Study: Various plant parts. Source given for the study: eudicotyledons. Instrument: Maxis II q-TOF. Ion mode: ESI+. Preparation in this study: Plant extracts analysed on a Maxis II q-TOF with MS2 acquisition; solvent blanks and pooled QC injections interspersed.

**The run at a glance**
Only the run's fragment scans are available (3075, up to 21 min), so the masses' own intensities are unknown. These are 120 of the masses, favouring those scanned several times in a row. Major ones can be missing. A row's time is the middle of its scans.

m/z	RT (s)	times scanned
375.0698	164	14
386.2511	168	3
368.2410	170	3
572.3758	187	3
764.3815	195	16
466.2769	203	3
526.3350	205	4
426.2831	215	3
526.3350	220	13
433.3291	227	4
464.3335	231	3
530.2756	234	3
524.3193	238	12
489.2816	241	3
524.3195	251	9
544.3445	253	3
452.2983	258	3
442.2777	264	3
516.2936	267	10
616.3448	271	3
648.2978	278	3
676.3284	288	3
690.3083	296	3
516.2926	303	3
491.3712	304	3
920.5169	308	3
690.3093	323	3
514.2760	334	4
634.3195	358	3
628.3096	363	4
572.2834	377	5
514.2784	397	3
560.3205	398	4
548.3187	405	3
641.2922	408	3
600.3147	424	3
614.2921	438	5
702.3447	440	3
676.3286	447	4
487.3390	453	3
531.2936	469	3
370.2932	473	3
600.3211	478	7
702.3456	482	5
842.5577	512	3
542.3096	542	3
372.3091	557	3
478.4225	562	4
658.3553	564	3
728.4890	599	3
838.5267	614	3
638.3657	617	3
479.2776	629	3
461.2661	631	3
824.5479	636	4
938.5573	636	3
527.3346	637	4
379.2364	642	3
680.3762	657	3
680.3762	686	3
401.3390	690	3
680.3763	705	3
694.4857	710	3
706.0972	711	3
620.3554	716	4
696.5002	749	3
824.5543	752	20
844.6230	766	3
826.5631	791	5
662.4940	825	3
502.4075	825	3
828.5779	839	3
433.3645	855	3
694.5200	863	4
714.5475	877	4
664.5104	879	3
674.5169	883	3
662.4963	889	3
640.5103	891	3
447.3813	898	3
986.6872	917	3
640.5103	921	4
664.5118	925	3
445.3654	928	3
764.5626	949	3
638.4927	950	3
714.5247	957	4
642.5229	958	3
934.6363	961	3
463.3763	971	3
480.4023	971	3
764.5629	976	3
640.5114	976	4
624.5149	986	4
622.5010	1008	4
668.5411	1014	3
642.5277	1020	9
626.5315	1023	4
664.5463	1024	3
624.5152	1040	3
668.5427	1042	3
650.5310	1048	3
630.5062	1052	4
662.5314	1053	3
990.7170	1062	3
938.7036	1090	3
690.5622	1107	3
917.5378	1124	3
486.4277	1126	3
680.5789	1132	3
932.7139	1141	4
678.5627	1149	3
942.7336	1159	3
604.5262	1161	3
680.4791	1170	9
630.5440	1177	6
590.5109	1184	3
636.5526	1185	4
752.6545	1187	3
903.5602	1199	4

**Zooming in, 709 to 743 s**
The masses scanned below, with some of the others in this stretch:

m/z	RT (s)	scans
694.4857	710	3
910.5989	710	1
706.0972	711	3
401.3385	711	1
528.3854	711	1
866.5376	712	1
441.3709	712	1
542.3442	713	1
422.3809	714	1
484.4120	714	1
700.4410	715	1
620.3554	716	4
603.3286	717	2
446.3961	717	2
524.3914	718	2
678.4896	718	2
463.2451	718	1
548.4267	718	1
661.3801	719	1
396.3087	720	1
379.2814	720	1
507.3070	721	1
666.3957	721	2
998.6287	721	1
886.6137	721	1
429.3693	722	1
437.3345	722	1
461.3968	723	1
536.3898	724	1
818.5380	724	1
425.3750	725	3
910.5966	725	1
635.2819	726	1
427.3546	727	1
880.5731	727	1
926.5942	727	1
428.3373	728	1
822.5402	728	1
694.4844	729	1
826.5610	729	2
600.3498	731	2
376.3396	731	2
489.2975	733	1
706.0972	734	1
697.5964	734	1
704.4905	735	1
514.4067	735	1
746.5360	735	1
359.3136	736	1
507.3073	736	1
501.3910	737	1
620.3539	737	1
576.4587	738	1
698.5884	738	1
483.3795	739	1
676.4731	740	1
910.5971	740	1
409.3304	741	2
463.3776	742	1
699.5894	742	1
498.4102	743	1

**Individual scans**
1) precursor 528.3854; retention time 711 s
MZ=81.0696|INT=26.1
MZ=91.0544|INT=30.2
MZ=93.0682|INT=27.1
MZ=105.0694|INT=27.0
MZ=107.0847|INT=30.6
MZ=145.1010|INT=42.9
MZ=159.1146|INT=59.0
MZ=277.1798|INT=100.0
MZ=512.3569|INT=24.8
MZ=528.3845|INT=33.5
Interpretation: Best ion formula, uncertain: C29H54NO7+. Another ion of the same compound would help confirm this. Estimated probability 0.54.
Assigned peaks: 81.0696 C6H9+ | 91.0544 C7H7+ | 105.0694 C8H9+ | 107.0847 C8H11+ | 277.1798 C17H25O3+ | 512.3569 C28H50NO7+ | 528.3845 C29H54NO7+ (precursor)

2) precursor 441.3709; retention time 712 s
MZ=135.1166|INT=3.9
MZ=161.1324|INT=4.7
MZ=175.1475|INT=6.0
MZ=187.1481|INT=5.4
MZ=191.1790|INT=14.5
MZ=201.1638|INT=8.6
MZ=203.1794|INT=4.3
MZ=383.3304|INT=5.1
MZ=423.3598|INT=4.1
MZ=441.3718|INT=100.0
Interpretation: The ion is C30H49O2+. Estimated probability 1.00.
Assigned peaks: 175.1475 C13H19+ | 187.1481 C14H19+ | 191.1790 C14H23+ | 201.1638 C15H21+ | 203.1794 C15H23+ | 383.3304 C27H43O+ | 423.3598 C30H47O+ | 441.3718 C30H49O2+ (precursor)

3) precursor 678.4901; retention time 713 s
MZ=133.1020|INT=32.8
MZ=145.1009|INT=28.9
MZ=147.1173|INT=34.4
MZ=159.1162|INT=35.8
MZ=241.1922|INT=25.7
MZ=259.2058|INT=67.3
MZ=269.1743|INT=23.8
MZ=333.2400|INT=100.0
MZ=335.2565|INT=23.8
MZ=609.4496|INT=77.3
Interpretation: Best ion formula, uncertain: C39H68NO8+.
Assigned peaks: 259.2058 C18H27O+ | 269.1743 C15H25O4+ | 333.2400 C21H33O3+ | 335.2565 C21H35O3+

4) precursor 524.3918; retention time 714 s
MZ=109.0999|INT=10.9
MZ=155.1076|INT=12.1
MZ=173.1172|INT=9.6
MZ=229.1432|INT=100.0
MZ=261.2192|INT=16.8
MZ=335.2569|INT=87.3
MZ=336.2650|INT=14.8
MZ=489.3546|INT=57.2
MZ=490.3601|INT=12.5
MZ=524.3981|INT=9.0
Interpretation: Best ion formula, uncertain: C30H54NO6+.
Assigned peaks: 173.1172 C9H17O3+ | 229.1432 C12H21O4+ | 261.2192 C18H29O+ | 335.2569 C21H35O3+ | 336.2650 C21H36O3+• | 489.3546 C30H49O5+ | 524.3981 C30H54NO6+ (precursor)

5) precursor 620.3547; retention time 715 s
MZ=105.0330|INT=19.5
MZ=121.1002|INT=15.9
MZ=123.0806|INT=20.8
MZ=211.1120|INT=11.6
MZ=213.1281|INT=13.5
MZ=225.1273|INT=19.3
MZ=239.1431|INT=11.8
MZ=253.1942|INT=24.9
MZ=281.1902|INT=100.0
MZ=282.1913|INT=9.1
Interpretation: By mass alone: 123.0806 C8H11O+. Tentative formulas, best first: C37H50NO7+ 0.26. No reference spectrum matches.

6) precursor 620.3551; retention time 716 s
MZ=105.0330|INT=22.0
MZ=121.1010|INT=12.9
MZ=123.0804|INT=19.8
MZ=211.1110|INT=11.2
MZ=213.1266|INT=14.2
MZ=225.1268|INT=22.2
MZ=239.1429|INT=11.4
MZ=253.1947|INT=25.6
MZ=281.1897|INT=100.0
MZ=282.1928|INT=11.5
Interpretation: By mass alone: 123.0804 C8H11O+. No formula scored well. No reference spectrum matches.

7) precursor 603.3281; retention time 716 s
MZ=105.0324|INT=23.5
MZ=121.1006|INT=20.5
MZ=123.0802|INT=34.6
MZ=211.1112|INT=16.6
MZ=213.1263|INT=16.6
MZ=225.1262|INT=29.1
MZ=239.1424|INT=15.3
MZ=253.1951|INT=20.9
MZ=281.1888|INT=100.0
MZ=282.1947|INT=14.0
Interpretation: Tentative formulas, best first: C37H47O7+ 0.23. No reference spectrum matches.

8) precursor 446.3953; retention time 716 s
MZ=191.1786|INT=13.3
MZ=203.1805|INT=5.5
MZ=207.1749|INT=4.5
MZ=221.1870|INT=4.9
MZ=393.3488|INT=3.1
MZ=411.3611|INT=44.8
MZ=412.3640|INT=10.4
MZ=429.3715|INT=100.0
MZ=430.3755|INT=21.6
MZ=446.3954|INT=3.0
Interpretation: The ion is C29H52NO2+. Estimated probability 1.00.
Assigned peaks: 191.1786 C14H23+ | 207.1749 C14H23O+ | 411.3611 C29H47O+ | 429.3715 C29H49O2+ | 446.3954 C29H52NO2+ (precursor)

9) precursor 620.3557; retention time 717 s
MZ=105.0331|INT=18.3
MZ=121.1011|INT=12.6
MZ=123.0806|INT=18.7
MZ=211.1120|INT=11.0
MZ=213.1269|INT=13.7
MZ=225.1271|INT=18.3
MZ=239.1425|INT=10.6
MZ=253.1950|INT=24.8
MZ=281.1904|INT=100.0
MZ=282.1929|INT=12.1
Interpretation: By mass alone: 123.0806 C8H11O+. Tentative formulas, best first: C37H50NO7+ 0.16. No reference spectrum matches.

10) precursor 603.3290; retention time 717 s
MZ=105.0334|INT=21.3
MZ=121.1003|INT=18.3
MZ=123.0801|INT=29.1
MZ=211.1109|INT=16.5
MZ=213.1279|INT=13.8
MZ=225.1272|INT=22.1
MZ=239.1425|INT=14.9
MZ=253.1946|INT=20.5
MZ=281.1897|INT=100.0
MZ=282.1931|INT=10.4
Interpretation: No formula scored well. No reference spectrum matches.

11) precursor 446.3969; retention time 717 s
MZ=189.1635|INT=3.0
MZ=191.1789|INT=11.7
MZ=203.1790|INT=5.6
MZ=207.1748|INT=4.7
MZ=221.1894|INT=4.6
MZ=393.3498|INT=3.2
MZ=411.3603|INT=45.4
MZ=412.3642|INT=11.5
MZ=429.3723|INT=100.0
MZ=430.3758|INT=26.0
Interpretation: The ion is C29H52NO2+. Estimated probability 1.00.
Assigned peaks: 191.1789 C14H23+ | 203.1790 C15H23+ | 207.1748 C14H23O+ | 221.1894 C15H25O+ | 411.3603 C29H47O+ | 429.3723 C29H49O2+

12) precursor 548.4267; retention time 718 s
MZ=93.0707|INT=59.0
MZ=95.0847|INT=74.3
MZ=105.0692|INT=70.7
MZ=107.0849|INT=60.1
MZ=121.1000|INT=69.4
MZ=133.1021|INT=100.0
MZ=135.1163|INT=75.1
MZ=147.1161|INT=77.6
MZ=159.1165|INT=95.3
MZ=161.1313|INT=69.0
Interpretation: The ion is C33H58NO5+. Estimated probability 1.00. Likely class: Prenol lipids.
Assigned peaks: 95.0847 C7H11+ | 105.0692 C8H9+ | 107.0849 C8H11+

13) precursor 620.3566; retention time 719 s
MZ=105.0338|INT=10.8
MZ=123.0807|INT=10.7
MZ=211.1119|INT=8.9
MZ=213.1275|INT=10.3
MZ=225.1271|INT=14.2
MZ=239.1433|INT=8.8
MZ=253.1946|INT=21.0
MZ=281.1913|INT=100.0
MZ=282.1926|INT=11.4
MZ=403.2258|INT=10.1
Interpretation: By mass alone: 123.0807 C8H11O+. No formula scored well. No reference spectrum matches.

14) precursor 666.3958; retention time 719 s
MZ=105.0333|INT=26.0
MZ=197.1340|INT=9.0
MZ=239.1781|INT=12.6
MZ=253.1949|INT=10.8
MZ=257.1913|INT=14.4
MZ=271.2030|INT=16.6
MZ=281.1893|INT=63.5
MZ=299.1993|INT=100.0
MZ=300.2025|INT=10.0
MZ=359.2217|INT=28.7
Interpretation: Likely formula C39H52O8 ([M+NH4]+, ion C39H56NO8+). Estimated probability 0.94.
Assigned peaks: 105.0333 C7H5O+ | 239.1781 C18H23+ | 253.1949 C19H25+ | 281.1893 C20H25O+ | 299.1993 C20H27O2+ | 359.2217 C22H31O4+

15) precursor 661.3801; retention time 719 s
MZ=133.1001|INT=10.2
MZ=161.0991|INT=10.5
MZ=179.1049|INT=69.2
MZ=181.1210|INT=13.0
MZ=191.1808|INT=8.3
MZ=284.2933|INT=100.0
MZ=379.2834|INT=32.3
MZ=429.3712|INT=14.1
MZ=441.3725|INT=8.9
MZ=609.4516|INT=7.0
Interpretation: No formula scored well. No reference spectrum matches.

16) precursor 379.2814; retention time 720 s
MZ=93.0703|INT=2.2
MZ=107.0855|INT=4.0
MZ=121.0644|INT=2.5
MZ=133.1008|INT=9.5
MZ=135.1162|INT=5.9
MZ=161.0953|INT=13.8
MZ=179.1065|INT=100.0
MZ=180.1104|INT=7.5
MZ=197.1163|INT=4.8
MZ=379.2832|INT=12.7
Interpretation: Likely formula C23H38O4 ([M+H]+, ion C23H39O4+). Estimated probability 0.80.
Assigned peaks: 107.0855 C8H11+ | 161.0953 C11H13O+ | 179.1065 C11H15O2+ | 197.1163 C11H17O3+ | 379.2832 C23H39O4+ (precursor)
Possible structures for C23H38O4 [M+H]+ (probability): CCCCCCCCCCCC(=O)OC1CC(C)(C)C2=CC(=O)OC2(C)C1 (in silico), p=19% | not listed, p=81%

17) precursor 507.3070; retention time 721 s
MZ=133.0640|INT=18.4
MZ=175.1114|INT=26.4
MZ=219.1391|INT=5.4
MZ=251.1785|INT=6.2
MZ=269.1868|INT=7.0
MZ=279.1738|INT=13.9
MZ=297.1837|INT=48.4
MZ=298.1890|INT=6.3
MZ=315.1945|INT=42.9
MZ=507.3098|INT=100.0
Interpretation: Best ion formula, uncertain: C32H43O5+. This scan alone may not settle the call. Estimated probability 0.85.
Assigned peaks: 133.0640 C9H9O+ | 175.1114 C12H15O+ | 251.1785 C19H23+ | 279.1738 C20H23O+ | 297.1837 C20H25O2+ | 315.1945 C20H27O3+ | 507.3098 C32H43O5+ (precursor)

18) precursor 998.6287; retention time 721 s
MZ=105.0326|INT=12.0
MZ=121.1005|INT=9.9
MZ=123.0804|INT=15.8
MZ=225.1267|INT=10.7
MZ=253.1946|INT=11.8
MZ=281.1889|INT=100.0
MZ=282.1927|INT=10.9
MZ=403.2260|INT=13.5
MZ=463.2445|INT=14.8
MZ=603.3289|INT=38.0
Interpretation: By mass alone: 123.0804 C8H11O+. No formula scored well. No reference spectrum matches.

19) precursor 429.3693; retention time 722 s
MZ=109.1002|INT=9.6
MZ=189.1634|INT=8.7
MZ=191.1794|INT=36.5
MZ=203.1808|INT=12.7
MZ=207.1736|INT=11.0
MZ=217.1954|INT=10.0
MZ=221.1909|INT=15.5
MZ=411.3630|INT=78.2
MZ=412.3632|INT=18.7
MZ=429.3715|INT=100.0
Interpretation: Likely formula C29H48O2 ([M+H]+, ion C29H49O2+). Estimated probability 0.95.
Assigned peaks: 109.1002 C8H13+ | 189.1634 C14H21+ | 191.1794 C14H23+ | 207.1736 C14H23O+ | 217.1954 C16H25+ | 411.3630 C29H47O+ | 429.3715 C29H49O2+ (precursor)

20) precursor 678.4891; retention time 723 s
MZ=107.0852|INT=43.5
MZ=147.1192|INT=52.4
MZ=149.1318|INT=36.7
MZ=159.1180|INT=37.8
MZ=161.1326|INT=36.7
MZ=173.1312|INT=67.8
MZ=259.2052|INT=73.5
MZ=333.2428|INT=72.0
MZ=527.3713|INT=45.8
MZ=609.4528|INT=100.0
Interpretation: Best ion formula, uncertain: C39H68NO8+. Estimated probability 0.88.
Assigned peaks: 107.0852 C8H11+ | 149.1318 C11H17+ | 173.1312 C13H17+ | 259.2052 C18H27O+ | 333.2428 C21H33O3+

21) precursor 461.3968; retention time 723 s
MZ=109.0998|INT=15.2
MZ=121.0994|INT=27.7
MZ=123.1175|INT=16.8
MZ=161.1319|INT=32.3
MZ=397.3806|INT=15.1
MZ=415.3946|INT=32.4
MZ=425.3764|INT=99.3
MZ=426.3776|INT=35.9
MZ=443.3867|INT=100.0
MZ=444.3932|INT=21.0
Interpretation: Likely formula C30H52O3 ([M+H]+, ion C30H53O3+). This scan alone may not settle the call. Estimated probability 0.87.
Assigned peaks: 123.1175 C9H15+ | 397.3806 C29H49+ | 415.3946 C29H51O+ | 425.3764 C30H49O+ | 443.3867 C30H51O2+ | 444.3932 C30H52O2+•

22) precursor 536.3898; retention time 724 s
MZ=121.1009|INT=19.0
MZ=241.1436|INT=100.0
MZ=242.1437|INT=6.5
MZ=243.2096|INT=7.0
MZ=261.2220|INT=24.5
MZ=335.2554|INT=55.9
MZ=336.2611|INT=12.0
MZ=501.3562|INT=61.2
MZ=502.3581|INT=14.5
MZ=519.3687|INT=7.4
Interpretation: Best ion formula, uncertain: C31H54NO6+.
Assigned peaks: 241.1436 C13H21O4+ | 243.2096 C18H27+ | 261.2220 C18H29O+ | 335.2554 C21H35O3+ | 501.3562 C31H49O5+ | 519.3687 C31H51O6+

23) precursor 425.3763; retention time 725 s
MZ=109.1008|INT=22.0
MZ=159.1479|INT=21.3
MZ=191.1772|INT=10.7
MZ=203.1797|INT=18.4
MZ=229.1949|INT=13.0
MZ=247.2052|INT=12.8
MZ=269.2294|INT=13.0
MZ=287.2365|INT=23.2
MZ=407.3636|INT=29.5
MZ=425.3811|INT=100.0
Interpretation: Tentative formulas, best first: C30H49O+ 0.88. Under C30H49O+: peaks explained: 407.3636 C30H47+, 287.2365 C20H31O+, 247.2052 C17H27O+, 229.1949 C17H25+, 203.1797 C15H23+, 109.1008 C8H13+. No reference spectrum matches.

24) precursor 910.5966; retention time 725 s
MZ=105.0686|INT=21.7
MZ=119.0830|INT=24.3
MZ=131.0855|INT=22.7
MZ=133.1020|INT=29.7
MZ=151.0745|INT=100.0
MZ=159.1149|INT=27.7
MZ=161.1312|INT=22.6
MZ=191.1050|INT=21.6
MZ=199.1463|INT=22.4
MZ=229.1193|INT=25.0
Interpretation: By mass alone: 131.0855 C10H11+. No formula scored well. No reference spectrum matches.

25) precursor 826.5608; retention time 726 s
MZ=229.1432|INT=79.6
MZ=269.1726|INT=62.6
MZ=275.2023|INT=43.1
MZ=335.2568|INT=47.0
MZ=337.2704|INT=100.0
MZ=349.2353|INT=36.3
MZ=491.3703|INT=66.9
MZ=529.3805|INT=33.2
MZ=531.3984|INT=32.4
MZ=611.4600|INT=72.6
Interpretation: No formula scored well. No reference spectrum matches.

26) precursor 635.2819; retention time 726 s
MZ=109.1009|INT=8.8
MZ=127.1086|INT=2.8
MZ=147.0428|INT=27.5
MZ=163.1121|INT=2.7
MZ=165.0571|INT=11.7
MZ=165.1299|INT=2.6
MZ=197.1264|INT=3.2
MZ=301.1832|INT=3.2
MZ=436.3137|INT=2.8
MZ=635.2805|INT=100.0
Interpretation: By mass alone: 163.1121 C11H15O+, 109.1009 C8H13+. No formula scored well. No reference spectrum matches.

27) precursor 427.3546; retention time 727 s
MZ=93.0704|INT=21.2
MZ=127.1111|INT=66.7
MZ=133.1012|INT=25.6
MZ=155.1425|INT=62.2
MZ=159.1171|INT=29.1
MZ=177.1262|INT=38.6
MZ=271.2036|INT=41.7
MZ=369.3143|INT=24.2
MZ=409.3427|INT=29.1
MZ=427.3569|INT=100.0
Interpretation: The ion is C29H47O2+. Estimated probability 0.99.
Assigned peaks: 93.0704 C7H9+ | 127.1111 C8H15O+ | 155.1425 C10H19O+ | 177.1262 C12H17O+ | 271.2036 C19H27O+ | 369.3143 C26H41O+ | 427.3569 C29H47O2+ (precursor)

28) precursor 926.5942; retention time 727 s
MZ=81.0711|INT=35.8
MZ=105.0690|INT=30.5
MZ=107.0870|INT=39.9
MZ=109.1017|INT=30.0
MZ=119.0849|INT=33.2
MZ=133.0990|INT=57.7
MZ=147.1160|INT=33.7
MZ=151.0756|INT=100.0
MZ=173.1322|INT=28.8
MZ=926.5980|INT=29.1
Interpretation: By mass alone: 173.1322 C13H17+, 151.0756 C9H11O2+, 119.0849 C9H11+, 109.1017 C8H13+, 105.0690 C8H9+. No formula scored well. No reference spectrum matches.

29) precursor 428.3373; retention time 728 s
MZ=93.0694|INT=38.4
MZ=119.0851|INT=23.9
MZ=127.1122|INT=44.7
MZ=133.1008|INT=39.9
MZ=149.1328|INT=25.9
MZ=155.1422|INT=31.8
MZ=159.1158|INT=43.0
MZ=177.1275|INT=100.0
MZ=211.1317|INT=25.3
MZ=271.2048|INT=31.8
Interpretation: By mass alone: 149.1328 C11H17+, 127.1122 C8H15O+, 119.0851 C9H11+, 93.0694 C7H9+. No formula scored well. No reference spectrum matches.

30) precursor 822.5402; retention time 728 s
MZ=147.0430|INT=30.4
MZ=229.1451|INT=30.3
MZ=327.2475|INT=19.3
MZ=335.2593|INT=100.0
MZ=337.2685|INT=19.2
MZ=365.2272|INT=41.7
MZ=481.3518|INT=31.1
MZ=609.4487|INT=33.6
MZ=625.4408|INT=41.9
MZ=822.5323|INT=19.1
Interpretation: No formula scored well. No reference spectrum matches.

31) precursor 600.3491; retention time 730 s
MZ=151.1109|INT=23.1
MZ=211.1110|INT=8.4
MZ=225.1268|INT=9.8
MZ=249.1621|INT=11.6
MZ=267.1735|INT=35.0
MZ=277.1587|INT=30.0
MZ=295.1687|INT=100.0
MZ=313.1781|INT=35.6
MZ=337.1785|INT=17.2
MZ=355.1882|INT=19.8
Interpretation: Likely formula C34H46O8 ([M+NH4]+, ion C34H50NO8+). Estimated probability 0.99.
Assigned peaks: 151.1109 C10H15O+ | 211.1110 C15H15O+ | 225.1268 C16H17O+ | 249.1621 C19H21+ | 267.1735 C19H23O+ | 277.1587 C20H21O+ | 295.1687 C20H23O2+ | 313.1781 C20H25O3+ | 337.1785 C22H25O3+ | 355.1882 C22H27O4+

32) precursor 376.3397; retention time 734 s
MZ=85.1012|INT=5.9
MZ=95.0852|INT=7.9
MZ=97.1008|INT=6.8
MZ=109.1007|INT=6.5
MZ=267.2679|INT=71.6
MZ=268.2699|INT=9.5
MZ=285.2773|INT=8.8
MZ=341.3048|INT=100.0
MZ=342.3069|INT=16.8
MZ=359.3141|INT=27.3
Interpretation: Likely the lipid MG 18:0 (C21H42O4, [M+NH4]+). Estimated probability 0.75.
Assigned peaks: 85.1012 C6H13+ | 95.0852 C7H11+ | 97.1008 C7H13+ | 109.1007 C8H13+ | 267.2679 C18H35O+ | 285.2773 C18H37O2+ | 341.3048 C21H41O3+ | 359.3141 C21H43O4+

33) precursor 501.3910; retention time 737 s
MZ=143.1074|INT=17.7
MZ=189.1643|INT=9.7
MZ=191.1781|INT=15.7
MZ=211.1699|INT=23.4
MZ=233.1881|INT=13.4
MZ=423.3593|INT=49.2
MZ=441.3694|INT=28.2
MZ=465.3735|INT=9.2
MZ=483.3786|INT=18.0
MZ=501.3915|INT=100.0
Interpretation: The ion is C32H53O4+. Estimated probability 1.00.
Assigned peaks: 189.1643 C14H21+ | 191.1781 C14H23+ | 211.1699 C13H23O2+ | 233.1881 C16H25O+ | 423.3593 C30H47O+ | 441.3694 C30H49O2+ | 465.3735 C32H49O2+ | 501.3915 C32H53O4+ (precursor)

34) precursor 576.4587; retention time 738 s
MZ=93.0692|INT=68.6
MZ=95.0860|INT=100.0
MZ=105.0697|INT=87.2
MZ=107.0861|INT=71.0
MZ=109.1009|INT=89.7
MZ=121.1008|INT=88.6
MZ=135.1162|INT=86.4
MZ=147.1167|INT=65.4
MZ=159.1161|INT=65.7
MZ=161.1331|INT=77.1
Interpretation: Best ion formula, uncertain: C35H62NO5+. Estimated probability 0.86.
Assigned peaks: 93.0692 C7H9+ | 95.0860 C7H11+ | 105.0697 C8H9+ | 107.0861 C8H11+ | 109.1009 C8H13+

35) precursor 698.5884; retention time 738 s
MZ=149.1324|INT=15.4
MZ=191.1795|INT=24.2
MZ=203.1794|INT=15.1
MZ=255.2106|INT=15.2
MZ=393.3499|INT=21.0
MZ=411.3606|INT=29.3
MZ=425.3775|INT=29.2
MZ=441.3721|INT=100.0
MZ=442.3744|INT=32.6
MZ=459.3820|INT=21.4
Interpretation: By mass alone: 149.1324 C11H17+. No formula scored well. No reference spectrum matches.

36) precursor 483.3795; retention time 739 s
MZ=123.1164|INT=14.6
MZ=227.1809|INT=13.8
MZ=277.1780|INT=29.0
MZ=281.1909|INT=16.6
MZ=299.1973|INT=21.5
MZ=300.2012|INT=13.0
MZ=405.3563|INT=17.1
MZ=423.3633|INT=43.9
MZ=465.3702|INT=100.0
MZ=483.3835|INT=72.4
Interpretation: The ion is C32H51O3+. Estimated probability 0.97.
Assigned peaks: 123.1164 C9H15+ | 277.1780 C17H25O3+ | 281.1909 C20H25O+ | 423.3633 C30H47O+ | 465.3702 C32H49O2+ | 483.3835 C32H51O3+ (precursor)
Possible structures for C32H50O3 [M+H]+ (probability): 3-acetyl-ganodermadiol, CC(=O)OC1CCC2(C)C3=CCC4(C)C(C(C)CCC=C(C)CO)CCC4(C)C3=CCC2C1(C)C, p=13% | C=C(C)C1CCC2(COC(C)=O)CCC3(C)C(CCC4C5(C)CCC(=O)C(C)(C)C5CCC43C)C12, p=4% | not listed, p=83%

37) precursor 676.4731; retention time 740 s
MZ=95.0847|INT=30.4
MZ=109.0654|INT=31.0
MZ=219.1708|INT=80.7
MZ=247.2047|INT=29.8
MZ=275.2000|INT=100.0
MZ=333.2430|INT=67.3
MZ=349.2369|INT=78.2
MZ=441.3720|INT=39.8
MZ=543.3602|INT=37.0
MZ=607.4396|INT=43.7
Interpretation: Best ion formula, uncertain: C39H66NO8+. Estimated probability 0.80.
Assigned peaks: 95.0847 C7H11+ | 109.0654 C7H9O+ | 247.2047 C17H27O+ | 275.2000 C18H27O2+ | 333.2430 C21H33O3+ | 349.2369 C21H33O4+ | 441.3720 C30H49O2+ | 607.4396 C35H61NO7+•

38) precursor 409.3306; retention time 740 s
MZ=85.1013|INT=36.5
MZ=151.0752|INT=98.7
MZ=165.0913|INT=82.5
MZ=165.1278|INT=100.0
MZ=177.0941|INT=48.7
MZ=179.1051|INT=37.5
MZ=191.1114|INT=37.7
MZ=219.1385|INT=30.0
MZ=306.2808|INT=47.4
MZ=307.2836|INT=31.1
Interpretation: Tentative formulas, best first: C25H45O4+ 0.62. If right, neutral C25H44O4, [M+H]+. Under C25H45O4+: assigned product ions: 219.1385 C14H19O2+, 179.1051 C11H15O2+, 165.1278 C11H17O+, 165.0913 C10H13O2+, 151.0752 C9H11O2+, 85.1013 C6H13+. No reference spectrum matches.

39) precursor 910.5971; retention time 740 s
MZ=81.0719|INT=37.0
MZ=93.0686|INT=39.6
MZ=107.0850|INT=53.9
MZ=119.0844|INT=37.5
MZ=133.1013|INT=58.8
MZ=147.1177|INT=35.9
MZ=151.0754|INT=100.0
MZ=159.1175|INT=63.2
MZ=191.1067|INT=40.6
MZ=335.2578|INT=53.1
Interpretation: By mass alone: 119.0844 C9H11+, 107.0850 C8H11+. No formula scored well. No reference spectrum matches.

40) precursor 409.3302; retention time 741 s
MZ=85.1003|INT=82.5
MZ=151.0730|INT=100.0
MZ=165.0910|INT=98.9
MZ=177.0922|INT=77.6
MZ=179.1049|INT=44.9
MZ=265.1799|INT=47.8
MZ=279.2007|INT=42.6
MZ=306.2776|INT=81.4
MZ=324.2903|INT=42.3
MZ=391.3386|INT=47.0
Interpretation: By mass alone: 85.1003 C6H13+. No formula scored well. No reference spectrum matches.

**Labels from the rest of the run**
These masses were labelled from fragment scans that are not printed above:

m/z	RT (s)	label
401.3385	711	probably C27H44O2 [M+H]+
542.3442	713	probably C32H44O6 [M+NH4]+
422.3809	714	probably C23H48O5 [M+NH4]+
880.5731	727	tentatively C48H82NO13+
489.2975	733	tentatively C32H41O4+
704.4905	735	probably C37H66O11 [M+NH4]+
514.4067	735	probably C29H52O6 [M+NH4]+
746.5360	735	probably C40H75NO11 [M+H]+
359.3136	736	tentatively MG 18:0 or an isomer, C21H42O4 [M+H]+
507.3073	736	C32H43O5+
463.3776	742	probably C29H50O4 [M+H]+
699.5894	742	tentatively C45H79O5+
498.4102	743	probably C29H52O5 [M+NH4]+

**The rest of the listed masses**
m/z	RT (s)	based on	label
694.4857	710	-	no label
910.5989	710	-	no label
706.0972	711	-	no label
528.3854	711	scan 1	tentatively C29H54NO7+
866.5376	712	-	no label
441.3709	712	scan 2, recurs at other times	C30H49O2+ (perhaps background, or a peak's tail)
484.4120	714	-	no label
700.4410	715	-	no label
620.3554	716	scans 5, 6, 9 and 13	no label
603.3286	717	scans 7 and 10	no label
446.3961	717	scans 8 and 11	C29H52NO2+
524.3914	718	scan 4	tentatively C30H54NO6+
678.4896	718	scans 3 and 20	tentatively C39H68NO8+
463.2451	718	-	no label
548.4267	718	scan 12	C33H58NO5+
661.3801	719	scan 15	no label
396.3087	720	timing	probably [M+NH4]+ of the molecule that gives 379.2814 (C23H38O4)
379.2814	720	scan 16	probably C23H38O4 [M+H]+
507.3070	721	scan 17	tentatively C32H43O5+
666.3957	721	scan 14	probably C39H52O8 [M+NH4]+
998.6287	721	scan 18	no label
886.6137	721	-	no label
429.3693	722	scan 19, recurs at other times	probably C29H48O2 [M+H]+ (perhaps background, or a peak's tail)
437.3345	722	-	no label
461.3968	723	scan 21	probably C30H52O3 [M+H]+
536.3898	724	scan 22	tentatively C31H54NO6+
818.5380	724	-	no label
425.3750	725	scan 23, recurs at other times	no label (perhaps background, or a peak's tail)
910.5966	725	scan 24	no label
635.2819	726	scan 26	no label
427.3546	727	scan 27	C29H47O2+
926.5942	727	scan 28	no label
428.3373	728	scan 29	no label
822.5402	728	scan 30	no label
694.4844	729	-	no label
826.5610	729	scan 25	no label
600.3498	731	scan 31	probably C34H46O8 [M+NH4]+
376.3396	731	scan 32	likely MG 18:0, C21H42O4 [M+NH4]+
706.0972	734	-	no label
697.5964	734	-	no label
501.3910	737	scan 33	C32H53O4+
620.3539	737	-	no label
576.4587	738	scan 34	tentatively C35H62NO5+
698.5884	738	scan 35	no label
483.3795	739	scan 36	C32H51O3+
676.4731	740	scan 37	tentatively C39H66NO8+
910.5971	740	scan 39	no label
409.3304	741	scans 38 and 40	no label

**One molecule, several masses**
- At 720 s, 2 masses probably come from one molecule, C23H38O4: 379.2814 [M+H]+ and 396.3087 [M+NH4]+.